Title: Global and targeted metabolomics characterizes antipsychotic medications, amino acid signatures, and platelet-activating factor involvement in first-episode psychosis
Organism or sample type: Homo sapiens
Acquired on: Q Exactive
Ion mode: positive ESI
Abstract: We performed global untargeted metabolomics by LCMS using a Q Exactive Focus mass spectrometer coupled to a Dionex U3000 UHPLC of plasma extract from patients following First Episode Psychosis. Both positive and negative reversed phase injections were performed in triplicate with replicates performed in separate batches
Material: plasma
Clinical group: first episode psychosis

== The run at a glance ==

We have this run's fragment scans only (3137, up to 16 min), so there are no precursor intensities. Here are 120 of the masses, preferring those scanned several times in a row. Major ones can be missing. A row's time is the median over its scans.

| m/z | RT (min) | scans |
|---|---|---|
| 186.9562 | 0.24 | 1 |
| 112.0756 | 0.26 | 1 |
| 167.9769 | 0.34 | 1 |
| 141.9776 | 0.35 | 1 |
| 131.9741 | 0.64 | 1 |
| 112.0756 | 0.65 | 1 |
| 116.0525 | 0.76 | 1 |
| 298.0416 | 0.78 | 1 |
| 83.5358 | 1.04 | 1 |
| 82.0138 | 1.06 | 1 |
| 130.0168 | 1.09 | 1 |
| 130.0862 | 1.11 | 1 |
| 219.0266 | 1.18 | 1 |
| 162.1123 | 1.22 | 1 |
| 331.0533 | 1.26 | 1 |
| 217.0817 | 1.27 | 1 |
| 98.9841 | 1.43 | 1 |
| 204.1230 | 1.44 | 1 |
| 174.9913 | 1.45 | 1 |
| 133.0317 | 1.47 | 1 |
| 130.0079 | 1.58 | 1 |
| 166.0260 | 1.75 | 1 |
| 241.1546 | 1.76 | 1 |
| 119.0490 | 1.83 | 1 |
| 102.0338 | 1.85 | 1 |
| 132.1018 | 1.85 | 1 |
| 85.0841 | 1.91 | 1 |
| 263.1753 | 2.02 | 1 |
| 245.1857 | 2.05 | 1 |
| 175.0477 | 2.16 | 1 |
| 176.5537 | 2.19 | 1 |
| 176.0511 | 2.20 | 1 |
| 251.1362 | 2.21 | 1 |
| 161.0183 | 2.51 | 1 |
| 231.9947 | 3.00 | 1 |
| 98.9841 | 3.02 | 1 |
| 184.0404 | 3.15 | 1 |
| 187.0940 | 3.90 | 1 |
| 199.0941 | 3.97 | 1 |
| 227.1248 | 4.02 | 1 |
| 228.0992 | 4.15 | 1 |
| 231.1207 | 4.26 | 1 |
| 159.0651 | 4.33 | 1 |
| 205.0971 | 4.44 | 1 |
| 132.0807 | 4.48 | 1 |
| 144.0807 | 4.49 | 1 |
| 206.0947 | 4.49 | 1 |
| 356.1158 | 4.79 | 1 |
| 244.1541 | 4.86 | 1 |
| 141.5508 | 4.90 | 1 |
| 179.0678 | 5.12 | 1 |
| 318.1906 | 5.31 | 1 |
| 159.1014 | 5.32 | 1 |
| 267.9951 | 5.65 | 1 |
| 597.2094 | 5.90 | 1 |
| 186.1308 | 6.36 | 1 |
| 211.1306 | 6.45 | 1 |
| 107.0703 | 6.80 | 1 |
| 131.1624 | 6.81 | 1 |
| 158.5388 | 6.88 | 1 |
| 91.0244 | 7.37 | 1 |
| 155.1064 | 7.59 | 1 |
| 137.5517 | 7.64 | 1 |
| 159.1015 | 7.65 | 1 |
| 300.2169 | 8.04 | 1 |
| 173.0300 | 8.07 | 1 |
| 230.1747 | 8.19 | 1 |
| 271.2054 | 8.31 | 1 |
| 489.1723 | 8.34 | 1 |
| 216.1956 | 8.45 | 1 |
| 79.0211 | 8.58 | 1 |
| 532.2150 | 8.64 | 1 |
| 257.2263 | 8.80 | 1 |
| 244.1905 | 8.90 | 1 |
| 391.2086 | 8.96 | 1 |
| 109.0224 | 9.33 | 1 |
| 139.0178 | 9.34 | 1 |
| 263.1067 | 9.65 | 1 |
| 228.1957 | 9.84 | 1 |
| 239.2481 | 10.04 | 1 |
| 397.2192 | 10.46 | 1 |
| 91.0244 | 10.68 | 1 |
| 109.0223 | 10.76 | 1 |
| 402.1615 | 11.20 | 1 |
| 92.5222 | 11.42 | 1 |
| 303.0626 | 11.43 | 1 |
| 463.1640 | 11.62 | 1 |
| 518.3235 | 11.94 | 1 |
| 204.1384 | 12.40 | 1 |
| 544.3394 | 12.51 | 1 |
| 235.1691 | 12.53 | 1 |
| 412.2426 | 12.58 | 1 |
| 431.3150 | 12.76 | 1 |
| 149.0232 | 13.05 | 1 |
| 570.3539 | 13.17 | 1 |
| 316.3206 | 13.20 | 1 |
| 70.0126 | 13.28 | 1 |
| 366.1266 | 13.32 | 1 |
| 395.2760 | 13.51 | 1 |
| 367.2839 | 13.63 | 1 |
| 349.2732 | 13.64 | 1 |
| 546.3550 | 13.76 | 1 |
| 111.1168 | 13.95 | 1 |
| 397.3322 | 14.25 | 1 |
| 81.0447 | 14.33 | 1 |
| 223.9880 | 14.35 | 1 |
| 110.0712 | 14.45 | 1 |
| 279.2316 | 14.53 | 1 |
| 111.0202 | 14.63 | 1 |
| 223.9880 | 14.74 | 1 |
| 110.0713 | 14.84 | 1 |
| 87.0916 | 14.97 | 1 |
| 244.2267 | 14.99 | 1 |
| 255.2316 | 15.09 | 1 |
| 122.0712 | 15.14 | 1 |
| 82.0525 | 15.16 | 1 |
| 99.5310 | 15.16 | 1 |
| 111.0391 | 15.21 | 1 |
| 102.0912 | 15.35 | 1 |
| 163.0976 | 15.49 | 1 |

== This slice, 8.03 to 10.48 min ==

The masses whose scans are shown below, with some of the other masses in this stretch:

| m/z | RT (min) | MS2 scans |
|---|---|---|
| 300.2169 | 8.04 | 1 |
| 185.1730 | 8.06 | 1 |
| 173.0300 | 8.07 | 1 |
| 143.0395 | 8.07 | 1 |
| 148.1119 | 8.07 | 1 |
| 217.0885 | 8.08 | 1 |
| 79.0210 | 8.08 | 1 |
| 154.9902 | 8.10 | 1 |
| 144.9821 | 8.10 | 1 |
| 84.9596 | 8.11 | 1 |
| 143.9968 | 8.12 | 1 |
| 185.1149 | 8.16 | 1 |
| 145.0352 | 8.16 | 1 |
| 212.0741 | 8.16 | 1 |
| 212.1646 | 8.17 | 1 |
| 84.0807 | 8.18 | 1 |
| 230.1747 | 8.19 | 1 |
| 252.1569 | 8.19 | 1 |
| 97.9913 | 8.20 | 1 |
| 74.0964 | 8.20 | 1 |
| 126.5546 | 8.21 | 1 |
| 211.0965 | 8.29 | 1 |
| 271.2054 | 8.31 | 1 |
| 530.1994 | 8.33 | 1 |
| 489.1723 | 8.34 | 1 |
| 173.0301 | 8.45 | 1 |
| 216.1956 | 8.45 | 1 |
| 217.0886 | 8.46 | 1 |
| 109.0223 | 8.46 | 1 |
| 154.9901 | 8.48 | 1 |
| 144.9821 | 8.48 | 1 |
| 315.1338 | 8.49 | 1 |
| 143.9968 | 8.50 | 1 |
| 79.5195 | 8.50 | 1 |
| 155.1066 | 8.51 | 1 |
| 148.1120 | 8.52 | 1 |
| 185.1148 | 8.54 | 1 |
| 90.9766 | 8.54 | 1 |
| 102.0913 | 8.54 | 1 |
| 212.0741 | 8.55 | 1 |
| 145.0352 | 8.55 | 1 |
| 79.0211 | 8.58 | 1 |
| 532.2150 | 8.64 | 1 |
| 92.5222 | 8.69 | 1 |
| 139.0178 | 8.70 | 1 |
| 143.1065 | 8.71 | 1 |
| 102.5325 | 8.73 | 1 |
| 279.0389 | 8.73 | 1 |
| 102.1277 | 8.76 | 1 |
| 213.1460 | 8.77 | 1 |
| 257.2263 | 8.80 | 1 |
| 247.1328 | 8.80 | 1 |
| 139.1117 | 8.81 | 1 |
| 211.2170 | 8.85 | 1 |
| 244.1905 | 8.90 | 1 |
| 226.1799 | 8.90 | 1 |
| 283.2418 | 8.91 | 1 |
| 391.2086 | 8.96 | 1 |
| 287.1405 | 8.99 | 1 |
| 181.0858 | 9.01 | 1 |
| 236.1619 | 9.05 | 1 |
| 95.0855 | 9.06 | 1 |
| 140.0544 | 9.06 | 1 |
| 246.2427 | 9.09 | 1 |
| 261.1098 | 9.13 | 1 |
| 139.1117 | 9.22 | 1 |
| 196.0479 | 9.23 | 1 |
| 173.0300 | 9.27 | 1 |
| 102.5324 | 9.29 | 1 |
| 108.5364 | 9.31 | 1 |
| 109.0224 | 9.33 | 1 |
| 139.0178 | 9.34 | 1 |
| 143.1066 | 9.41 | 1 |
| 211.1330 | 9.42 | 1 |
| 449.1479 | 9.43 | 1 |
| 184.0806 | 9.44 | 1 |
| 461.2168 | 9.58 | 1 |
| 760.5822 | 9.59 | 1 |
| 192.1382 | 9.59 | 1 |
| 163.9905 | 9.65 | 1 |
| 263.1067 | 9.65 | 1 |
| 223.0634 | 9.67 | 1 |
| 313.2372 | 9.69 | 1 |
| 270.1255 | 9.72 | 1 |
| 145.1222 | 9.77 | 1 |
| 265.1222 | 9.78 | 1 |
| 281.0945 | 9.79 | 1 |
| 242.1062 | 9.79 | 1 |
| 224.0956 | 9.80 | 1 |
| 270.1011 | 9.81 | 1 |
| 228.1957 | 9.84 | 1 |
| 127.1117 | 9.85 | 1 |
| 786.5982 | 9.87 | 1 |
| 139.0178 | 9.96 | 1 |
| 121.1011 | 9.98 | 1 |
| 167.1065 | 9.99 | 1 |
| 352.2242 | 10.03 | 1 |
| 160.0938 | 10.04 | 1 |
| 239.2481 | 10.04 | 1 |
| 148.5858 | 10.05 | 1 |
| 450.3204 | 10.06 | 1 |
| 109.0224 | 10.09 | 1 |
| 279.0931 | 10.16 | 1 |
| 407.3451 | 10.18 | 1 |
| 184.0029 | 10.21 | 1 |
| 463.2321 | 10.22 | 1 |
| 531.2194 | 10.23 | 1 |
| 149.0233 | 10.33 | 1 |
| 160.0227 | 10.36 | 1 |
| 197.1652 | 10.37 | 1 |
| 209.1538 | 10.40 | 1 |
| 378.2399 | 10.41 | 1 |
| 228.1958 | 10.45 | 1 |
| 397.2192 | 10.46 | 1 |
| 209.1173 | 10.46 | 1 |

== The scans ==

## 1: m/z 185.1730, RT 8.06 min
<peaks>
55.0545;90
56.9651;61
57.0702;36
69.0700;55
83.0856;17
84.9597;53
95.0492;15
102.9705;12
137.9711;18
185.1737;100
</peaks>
Tentative composition C11H22NO+. The selected precursor is its M+1 isotope peak.

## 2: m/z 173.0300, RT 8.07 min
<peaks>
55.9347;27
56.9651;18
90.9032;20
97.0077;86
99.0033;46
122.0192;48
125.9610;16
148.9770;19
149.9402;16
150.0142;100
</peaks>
Unassigned.

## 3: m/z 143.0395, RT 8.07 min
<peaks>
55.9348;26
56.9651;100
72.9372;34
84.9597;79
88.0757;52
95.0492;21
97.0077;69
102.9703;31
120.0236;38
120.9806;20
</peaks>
Not annotated.

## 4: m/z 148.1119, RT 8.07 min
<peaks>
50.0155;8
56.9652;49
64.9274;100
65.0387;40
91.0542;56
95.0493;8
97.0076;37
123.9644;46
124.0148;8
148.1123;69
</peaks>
Tentative composition C10H14N+. Possibly formed in the source. Much of the strong signal is not assigned to this ion.

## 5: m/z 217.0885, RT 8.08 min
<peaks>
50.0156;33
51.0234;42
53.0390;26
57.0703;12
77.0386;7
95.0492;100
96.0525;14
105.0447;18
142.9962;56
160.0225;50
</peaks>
Small ions: 57.0703 C4H9+, 53.0390 C4H5+, 51.0234 C4H3+.

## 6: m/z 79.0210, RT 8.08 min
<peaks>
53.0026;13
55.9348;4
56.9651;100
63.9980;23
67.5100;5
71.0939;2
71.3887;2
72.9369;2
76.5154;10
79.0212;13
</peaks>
Composition C2H7OS+; not identified further. Much of the strong signal is not assigned to this ion.

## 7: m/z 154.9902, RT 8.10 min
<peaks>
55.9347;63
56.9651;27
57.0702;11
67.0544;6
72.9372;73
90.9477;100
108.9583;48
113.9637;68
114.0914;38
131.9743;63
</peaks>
Reads as inorganic or metal-containing ion.

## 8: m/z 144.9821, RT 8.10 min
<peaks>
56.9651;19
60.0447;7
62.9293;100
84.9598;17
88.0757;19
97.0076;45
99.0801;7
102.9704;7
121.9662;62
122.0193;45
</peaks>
Unknown.

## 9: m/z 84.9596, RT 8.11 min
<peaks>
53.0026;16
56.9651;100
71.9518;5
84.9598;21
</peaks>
Reads as inorganic or metal-containing ion. This scan alone may not settle the call.

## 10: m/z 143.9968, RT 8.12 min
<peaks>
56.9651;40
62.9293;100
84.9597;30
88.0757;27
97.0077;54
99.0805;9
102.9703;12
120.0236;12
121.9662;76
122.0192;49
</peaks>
Reads as inorganic or metal-containing ion. This scan alone may not settle the call.

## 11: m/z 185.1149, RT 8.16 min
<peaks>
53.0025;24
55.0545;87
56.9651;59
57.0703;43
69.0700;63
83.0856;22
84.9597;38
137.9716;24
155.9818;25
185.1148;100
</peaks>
Tentative composition C8H18NaO3+. This scan alone may not settle the call.
Peak formulas, by exact mass:
  55.0545 = C4H7+
  57.0703 = C4H9+
  69.0700 = C5H9+
  83.0856 = C6H11+
  185.1148 = C8H18NaO3+ precursor

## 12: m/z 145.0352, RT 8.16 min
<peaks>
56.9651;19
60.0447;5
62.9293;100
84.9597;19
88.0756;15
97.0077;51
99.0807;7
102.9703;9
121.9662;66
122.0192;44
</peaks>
Unknown.

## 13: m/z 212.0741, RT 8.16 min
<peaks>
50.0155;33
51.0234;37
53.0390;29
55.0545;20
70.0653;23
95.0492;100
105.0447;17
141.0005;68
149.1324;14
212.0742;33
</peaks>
Tentative composition C10H14NO2S+.
Peak formulas, by exact mass:
  50.0155 = C4H2+•
  51.0234 = C4H3+
  53.0390 = C4H5+
  55.0545 = C4H7+
  70.0653 = C4H8N+
  95.0492 = C6H7O+
  141.0005 = C6H5O2S+
  212.0742 = C10H14NO2S+ precursor
Possible structures for C10H13NO2S [M+H]+ (probability):
  1-(benzenesulfonyl)pyrrolidine, O=S(=O)(c1ccccc1)N1CCCC1, p=0.45
  not listed, p=0.55

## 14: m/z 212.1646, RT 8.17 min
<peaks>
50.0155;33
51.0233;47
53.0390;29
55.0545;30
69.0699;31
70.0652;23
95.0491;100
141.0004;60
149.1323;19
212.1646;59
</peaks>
Composition C12H22NO2+; not identified further. This scan alone may not settle the call.
Peak formulas, by exact mass:
  50.0155 = C4H2+•
  51.0233 = C4H3+
  53.0390 = C4H5+
  55.0545 = C4H7+
  69.0699 = C5H9+
  70.0652 = C4H8N+
  95.0491 = C6H7O+
  149.1323 = C11H17+
  212.1646 = C12H22NO2+ precursor

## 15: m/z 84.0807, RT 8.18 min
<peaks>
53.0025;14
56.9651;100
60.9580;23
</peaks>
Reads as inorganic or metal-containing ion. This scan alone may not settle the call.

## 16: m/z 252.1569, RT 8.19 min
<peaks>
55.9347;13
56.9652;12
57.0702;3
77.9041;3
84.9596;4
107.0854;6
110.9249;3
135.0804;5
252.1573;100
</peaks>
Tentative composition C12H23NNaO3+. This ion alone may not settle the call.

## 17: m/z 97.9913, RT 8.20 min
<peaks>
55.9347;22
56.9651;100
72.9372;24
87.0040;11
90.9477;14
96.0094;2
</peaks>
Reads as inorganic or metal-containing ion.

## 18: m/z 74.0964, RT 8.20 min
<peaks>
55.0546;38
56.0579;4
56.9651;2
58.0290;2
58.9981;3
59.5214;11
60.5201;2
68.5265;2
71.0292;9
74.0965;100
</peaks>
Tentative composition C4H12N+.

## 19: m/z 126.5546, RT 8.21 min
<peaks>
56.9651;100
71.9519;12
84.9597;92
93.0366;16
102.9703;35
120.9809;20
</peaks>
Reads as inorganic or metal-containing ion.

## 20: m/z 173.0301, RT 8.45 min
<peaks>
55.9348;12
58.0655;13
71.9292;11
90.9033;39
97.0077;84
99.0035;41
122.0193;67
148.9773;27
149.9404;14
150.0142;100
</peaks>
Unknown.

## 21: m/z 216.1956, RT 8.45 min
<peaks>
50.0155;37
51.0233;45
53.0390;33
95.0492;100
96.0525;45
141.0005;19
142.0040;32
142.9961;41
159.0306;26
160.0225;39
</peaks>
Composition C12H26NO2+; not identified further. This ion alone may not settle the call. Much of the strong signal is not assigned to this ion.

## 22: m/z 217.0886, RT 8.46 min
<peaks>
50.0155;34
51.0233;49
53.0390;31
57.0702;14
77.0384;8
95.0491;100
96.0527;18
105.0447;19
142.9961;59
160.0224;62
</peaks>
Small ions: 57.0702 C4H9+, 53.0390 C4H5+, 51.0233 C4H3+.

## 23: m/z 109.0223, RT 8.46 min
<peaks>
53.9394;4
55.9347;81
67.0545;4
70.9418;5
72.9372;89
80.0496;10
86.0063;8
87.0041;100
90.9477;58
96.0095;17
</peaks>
Reads as inorganic or metal-containing ion.

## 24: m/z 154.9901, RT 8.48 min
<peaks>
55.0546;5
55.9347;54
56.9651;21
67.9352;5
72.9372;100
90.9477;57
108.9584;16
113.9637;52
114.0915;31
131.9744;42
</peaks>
Reads as inorganic or metal-containing ion.

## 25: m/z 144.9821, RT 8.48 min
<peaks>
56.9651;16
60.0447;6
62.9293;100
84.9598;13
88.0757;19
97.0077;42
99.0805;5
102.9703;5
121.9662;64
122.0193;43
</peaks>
No annotation.

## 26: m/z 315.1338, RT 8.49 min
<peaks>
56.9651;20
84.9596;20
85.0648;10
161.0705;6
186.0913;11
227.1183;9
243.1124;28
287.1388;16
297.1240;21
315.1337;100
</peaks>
Tentative composition C17H19N2O4+. This scan alone may not settle the call.
Peak formulas, by exact mass:
  85.0648 = C5H9O+
  161.0705 = C9H9N2O+
  186.0913 = C12H12NO+
  227.1183 = C14H15N2O+
  243.1124 = C14H15N2O2+
  287.1388 = C16H19N2O3+
  297.1240 = C17H17N2O3+
  315.1337 = C17H19N2O4+ precursor

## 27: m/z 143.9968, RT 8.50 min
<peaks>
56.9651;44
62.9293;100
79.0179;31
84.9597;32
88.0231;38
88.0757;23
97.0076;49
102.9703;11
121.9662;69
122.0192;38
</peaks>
Reads as inorganic or metal-containing ion. This scan alone may not settle the call.

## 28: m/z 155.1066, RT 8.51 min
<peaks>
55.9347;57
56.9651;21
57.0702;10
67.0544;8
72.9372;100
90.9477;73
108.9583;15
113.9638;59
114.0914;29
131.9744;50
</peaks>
Tentative composition C9H15O2+. Much of the strong signal is not assigned to this ion.

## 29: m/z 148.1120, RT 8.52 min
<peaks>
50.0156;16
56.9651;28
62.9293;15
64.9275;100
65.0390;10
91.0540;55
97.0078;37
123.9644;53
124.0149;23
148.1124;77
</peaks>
Tentative composition C10H14N+. This spectrum alone may not be enough to confirm it. Much of the strong signal is not assigned to this ion.

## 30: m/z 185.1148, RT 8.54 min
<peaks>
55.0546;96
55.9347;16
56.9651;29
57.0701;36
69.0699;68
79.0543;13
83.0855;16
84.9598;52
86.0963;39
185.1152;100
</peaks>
Small ions: 57.0701 C4H9+.

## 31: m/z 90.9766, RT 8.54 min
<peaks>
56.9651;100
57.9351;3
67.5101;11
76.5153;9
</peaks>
Reads as salt cluster ion.

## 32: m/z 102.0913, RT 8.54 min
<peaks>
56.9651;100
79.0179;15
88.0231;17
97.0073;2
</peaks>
Tentative composition C5H12NO+. This ion alone may not settle the call. Much of the strong signal is not assigned to this ion.

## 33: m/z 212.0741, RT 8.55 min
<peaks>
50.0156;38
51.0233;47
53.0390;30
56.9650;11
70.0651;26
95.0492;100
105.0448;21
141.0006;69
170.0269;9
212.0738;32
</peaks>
Tentative composition C10H14NO2S+.
Peak formulas, by exact mass:
  50.0156 = C4H2+•
  51.0233 = C4H3+
  53.0390 = C4H5+
  70.0651 = C4H8N+
  95.0492 = C6H7O+
  141.0006 = C6H5O2S+
  170.0269 = C7H8NO2S+
  212.0738 = C10H14NO2S+ precursor
Possible structures for C10H13NO2S [M+H]+ (probability):
  1-(benzenesulfonyl)pyrrolidine, O=S(=O)(c1ccccc1)N1CCCC1, p=0.44
  not listed, p=0.56

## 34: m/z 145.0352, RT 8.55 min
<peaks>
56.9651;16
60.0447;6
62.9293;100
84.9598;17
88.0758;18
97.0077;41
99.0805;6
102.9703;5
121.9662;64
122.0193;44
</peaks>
Unknown.

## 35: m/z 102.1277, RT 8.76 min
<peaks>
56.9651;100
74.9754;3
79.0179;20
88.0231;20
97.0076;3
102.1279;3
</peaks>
Tentative composition C6H16N+. This spectrum alone may not be enough to confirm it. Much of the strong signal is not assigned to this ion.

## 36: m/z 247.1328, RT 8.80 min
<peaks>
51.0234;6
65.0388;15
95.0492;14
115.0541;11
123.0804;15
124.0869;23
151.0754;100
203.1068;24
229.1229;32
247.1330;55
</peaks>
Composition C15H19O3+; not identified further.
Peak formulas, by exact mass:
  51.0234 = C4H3+
  65.0388 = C5H5+
  95.0492 = C6H7O+
  115.0541 = C9H7+
  123.0804 = C8H11O+
  151.0754 = C9H11O2+
  203.1068 = C13H15O2+
  229.1229 = C15H17O2+
  247.1330 = C15H19O3+ precursor

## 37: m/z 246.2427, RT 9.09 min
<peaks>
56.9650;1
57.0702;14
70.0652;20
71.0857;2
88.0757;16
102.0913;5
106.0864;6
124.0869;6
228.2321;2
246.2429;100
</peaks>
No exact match. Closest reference: Lauryldiethanolamine, CCCCCCCCCCCCN(CCO)CCO ([M+H]+ 274.2741), shifted by -28.0313 (-C2H4). So [M+H]+ of C14H31NO2. Most simply C2H4 fewer (chain two carbons shorter), position undetermined.
Peak formulas, by exact mass:
  57.0702 = C4H9+
  70.0652 = C4H8N+
  71.0857 = C5H11+
  88.0757 = C4H10NO+
  102.0913 = C5H12NO+
  106.0864 = C4H12NO2+
  228.2321 = C14H30NO+
  246.2429 = C14H32NO2+ precursor

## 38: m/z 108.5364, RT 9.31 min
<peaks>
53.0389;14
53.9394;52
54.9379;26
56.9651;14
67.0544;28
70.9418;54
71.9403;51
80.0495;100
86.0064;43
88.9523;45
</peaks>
Unknown.

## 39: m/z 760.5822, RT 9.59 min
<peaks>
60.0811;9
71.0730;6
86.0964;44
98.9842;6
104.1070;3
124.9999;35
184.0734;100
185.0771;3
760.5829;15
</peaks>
[M+H]+ of PC 34:1, C42H82NO8P (rule-based lipid annotation). Only the total of carbons and double bonds is known.
Peak formulas, by exact mass:
  60.0811 = C3H10N+
  86.0964 = C5H12N+
  98.9842 = H4O4P+
  124.9999 = C2H6O4P+
  184.0734 = C5H15NO4P+
  760.5829 = C42H83NO8P+ precursor

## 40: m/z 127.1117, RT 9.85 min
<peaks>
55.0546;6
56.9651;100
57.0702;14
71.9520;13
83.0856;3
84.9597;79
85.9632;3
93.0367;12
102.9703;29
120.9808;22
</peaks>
Likely formula C8H14O ([M+H]+, ion C8H15O+). Much of the strong signal is not assigned to this ion.

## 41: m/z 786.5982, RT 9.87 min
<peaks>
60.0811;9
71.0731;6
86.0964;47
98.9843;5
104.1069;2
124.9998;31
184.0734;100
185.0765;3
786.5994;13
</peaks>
[M+H]+ of PC 36:2, C44H84NO8P (rule-based lipid annotation).
Peak formulas, by exact mass:
  60.0811 = C3H10N+
  86.0964 = C5H12N+
  98.9843 = H4O4P+
  124.9998 = C2H6O4P+
  184.0734 = C5H15NO4P+
  786.5994 = C44H85NO8P+ precursor

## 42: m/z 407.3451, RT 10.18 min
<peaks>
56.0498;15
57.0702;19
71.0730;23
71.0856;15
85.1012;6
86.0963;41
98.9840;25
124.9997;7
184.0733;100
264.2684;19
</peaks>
Small ions: 86.0963 C5H12N+, 85.1012 C6H13+, 71.0856 C5H11+, 57.0702 C4H9+, 56.0498 C3H6N+.

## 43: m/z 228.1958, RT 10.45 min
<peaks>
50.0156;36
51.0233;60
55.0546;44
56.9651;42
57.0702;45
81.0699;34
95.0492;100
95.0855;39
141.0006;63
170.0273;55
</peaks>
Composition C13H26NO2+; not identified further.
Peak formulas, by exact mass:
  50.0156 = C4H2+•
  51.0233 = C4H3+
  55.0546 = C4H7+
  57.0702 = C4H9+
  81.0699 = C6H9+
  95.0492 = C6H7O+
  95.0855 = C7H11+

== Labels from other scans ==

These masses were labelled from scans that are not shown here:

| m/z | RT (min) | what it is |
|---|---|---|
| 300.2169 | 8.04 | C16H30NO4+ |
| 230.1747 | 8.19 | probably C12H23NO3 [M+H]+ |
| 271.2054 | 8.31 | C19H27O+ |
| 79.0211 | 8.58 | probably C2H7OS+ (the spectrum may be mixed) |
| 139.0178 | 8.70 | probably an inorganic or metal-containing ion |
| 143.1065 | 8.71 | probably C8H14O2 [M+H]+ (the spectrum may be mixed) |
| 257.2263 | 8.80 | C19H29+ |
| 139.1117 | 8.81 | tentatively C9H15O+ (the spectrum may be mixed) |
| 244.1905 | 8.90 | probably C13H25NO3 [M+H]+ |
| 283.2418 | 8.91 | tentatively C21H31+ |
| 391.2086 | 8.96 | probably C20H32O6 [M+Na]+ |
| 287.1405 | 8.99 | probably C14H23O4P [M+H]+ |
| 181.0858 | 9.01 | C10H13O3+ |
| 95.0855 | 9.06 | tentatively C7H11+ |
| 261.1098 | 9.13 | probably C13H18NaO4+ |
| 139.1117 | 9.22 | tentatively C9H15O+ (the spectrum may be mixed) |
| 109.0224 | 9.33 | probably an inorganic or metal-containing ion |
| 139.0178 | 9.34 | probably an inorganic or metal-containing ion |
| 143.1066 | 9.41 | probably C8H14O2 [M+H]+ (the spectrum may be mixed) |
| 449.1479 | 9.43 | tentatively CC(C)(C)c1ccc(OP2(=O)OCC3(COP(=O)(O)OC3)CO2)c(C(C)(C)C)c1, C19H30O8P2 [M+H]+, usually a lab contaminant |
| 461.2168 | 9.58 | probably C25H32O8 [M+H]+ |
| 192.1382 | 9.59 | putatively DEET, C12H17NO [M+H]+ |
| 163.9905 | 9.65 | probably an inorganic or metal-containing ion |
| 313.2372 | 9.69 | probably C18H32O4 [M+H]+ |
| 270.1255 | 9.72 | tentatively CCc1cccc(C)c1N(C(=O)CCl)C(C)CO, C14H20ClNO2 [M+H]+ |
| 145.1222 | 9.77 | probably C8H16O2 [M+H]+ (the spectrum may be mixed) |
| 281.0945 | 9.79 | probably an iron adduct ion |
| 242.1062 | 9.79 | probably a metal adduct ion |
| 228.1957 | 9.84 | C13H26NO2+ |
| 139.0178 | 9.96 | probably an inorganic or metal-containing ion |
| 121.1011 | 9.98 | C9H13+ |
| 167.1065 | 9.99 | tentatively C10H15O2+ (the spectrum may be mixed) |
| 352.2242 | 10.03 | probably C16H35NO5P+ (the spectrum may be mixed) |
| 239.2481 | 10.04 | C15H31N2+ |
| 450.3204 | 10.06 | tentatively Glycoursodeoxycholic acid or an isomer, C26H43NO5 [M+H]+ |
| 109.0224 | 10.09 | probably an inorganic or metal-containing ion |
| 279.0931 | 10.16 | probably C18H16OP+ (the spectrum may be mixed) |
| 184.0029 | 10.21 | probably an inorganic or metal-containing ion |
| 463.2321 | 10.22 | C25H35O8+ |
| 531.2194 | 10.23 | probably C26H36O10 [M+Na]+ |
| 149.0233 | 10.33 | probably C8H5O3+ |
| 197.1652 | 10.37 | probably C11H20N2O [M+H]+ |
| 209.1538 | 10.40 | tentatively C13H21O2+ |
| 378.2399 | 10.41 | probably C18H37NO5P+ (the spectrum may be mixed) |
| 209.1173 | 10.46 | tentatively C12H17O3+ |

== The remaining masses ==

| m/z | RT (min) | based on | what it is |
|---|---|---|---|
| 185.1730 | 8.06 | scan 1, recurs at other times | perhaps an isotope peak of C11H22NO+ (perhaps background, or a peak's tail) |
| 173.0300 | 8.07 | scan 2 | not assigned |
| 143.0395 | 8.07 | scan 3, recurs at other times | not assigned (perhaps background, or a peak's tail) |
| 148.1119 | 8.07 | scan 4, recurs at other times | tentatively C10H14N+ (the spectrum may be mixed) (perhaps background, or a peak's tail) |
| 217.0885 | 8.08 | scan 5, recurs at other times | not assigned (perhaps background, or a peak's tail) |
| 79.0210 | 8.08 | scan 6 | probably C2H7OS+ (the spectrum may be mixed) |
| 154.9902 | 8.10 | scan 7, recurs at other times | probably an inorganic or metal-containing ion (perhaps background, or a peak's tail) |
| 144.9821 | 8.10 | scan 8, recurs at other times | not assigned (perhaps background, or a peak's tail) |
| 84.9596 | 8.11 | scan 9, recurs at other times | probably an inorganic or metal-containing ion (perhaps background, or a peak's tail) |
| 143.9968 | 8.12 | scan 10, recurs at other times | probably an inorganic or metal-containing ion (perhaps background, or a peak's tail) |
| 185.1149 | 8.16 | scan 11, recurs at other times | tentatively C8H18NaO3+ (perhaps background, or a peak's tail) |
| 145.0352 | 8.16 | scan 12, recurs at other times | not assigned (perhaps background, or a peak's tail) |
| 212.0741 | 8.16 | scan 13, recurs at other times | tentatively C10H14NO2S+ (perhaps background, or a peak's tail) |
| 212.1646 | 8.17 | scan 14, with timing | probably [M+H-H2O]+ of the molecule that gives 230.1747 (C12H23NO3) |
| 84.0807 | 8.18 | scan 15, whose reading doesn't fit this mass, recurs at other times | not assigned (perhaps background, or a peak's tail) |
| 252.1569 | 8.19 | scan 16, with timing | probably [M+Na]+ of the molecule that gives 230.1747 (C12H23NO3) |
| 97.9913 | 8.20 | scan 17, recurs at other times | probably an inorganic or metal-containing ion (perhaps background, or a peak's tail) |
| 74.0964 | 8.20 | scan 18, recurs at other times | tentatively C4H12N+ (perhaps background, or a peak's tail) |
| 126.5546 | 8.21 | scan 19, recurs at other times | probably an inorganic or metal-containing ion (perhaps background, or a peak's tail) |
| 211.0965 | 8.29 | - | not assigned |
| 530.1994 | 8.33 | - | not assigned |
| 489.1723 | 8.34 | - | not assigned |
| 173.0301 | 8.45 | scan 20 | not assigned |
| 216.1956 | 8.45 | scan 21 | probably C12H26NO2+ (the spectrum may be mixed) |
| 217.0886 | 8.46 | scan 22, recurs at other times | not assigned (perhaps background, or a peak's tail) |
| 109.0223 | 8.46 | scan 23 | probably an inorganic or metal-containing ion |
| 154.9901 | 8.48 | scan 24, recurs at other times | probably an inorganic or metal-containing ion (perhaps background, or a peak's tail) |
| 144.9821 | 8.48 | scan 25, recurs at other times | not assigned (perhaps background, or a peak's tail) |
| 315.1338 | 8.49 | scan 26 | tentatively C17H19N2O4+ |
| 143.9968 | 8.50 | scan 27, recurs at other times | probably an inorganic or metal-containing ion (perhaps background, or a peak's tail) |
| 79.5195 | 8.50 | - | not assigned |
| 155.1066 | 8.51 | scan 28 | tentatively C9H15O2+ (the spectrum may be mixed) |
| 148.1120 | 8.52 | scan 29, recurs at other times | tentatively C10H14N+ (the spectrum may be mixed) (perhaps background, or a peak's tail) |
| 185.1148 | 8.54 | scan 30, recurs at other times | not assigned (perhaps background, or a peak's tail) |
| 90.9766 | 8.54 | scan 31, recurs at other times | probably a salt cluster ion (perhaps background, or a peak's tail) |
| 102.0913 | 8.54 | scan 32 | tentatively C5H12NO+ (the spectrum may be mixed) |
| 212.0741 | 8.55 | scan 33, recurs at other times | tentatively C10H14NO2S+ (perhaps background, or a peak's tail) |
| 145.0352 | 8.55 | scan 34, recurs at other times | not assigned (perhaps background, or a peak's tail) |
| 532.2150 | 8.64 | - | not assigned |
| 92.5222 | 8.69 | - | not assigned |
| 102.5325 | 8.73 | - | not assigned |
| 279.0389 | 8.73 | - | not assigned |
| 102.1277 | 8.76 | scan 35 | tentatively C6H16N+ (the spectrum may be mixed) |
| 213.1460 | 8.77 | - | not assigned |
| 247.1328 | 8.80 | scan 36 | C15H19O3+ |
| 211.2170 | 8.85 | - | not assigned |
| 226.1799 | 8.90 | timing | probably [M+H-H2O]+ of the molecule that gives 244.1905 (C13H25NO3) |
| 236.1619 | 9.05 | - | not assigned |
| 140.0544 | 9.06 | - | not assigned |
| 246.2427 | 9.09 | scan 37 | probably C14H31NO2 [M+H]+ |
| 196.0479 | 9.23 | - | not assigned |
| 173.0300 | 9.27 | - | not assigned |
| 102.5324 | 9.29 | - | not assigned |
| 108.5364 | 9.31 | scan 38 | not assigned |
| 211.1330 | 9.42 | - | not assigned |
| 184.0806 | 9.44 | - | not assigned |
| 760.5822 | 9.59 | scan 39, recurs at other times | PC 34:1, C42H82NO8P [M+H]+ (perhaps background, or a peak's tail) |
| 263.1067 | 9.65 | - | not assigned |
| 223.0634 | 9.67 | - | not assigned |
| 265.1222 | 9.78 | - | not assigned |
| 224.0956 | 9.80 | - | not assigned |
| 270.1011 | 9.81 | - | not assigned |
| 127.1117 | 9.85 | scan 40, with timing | probably [M+H-H2O]+ of the molecule that gives 145.1222 (C8H16O2) |
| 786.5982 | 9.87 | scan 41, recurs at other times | PC 36:2, C44H84NO8P [M+H]+ (perhaps background, or a peak's tail) |
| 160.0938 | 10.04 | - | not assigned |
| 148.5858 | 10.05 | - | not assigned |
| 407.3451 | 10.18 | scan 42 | not assigned |
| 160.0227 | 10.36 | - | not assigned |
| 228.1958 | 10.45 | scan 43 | C13H26NO2+ |
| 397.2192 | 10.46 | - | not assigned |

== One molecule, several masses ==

- At 8.19 min, 3 masses probably come from one molecule, C12H23NO3: 230.1747 [M+H]+, 252.1569 [M+Na]+ and 212.1646 [M+H-H2O]+.
- At 8.90 min, 2 masses probably come from one molecule, C13H25NO3: 244.1905 [M+H]+ and 226.1799 [M+H-H2O]+.
- At 9.77 min, 2 masses probably come from one molecule, C8H16O2: 145.1222 [M+H]+ and 127.1117 [M+H-H2O]+.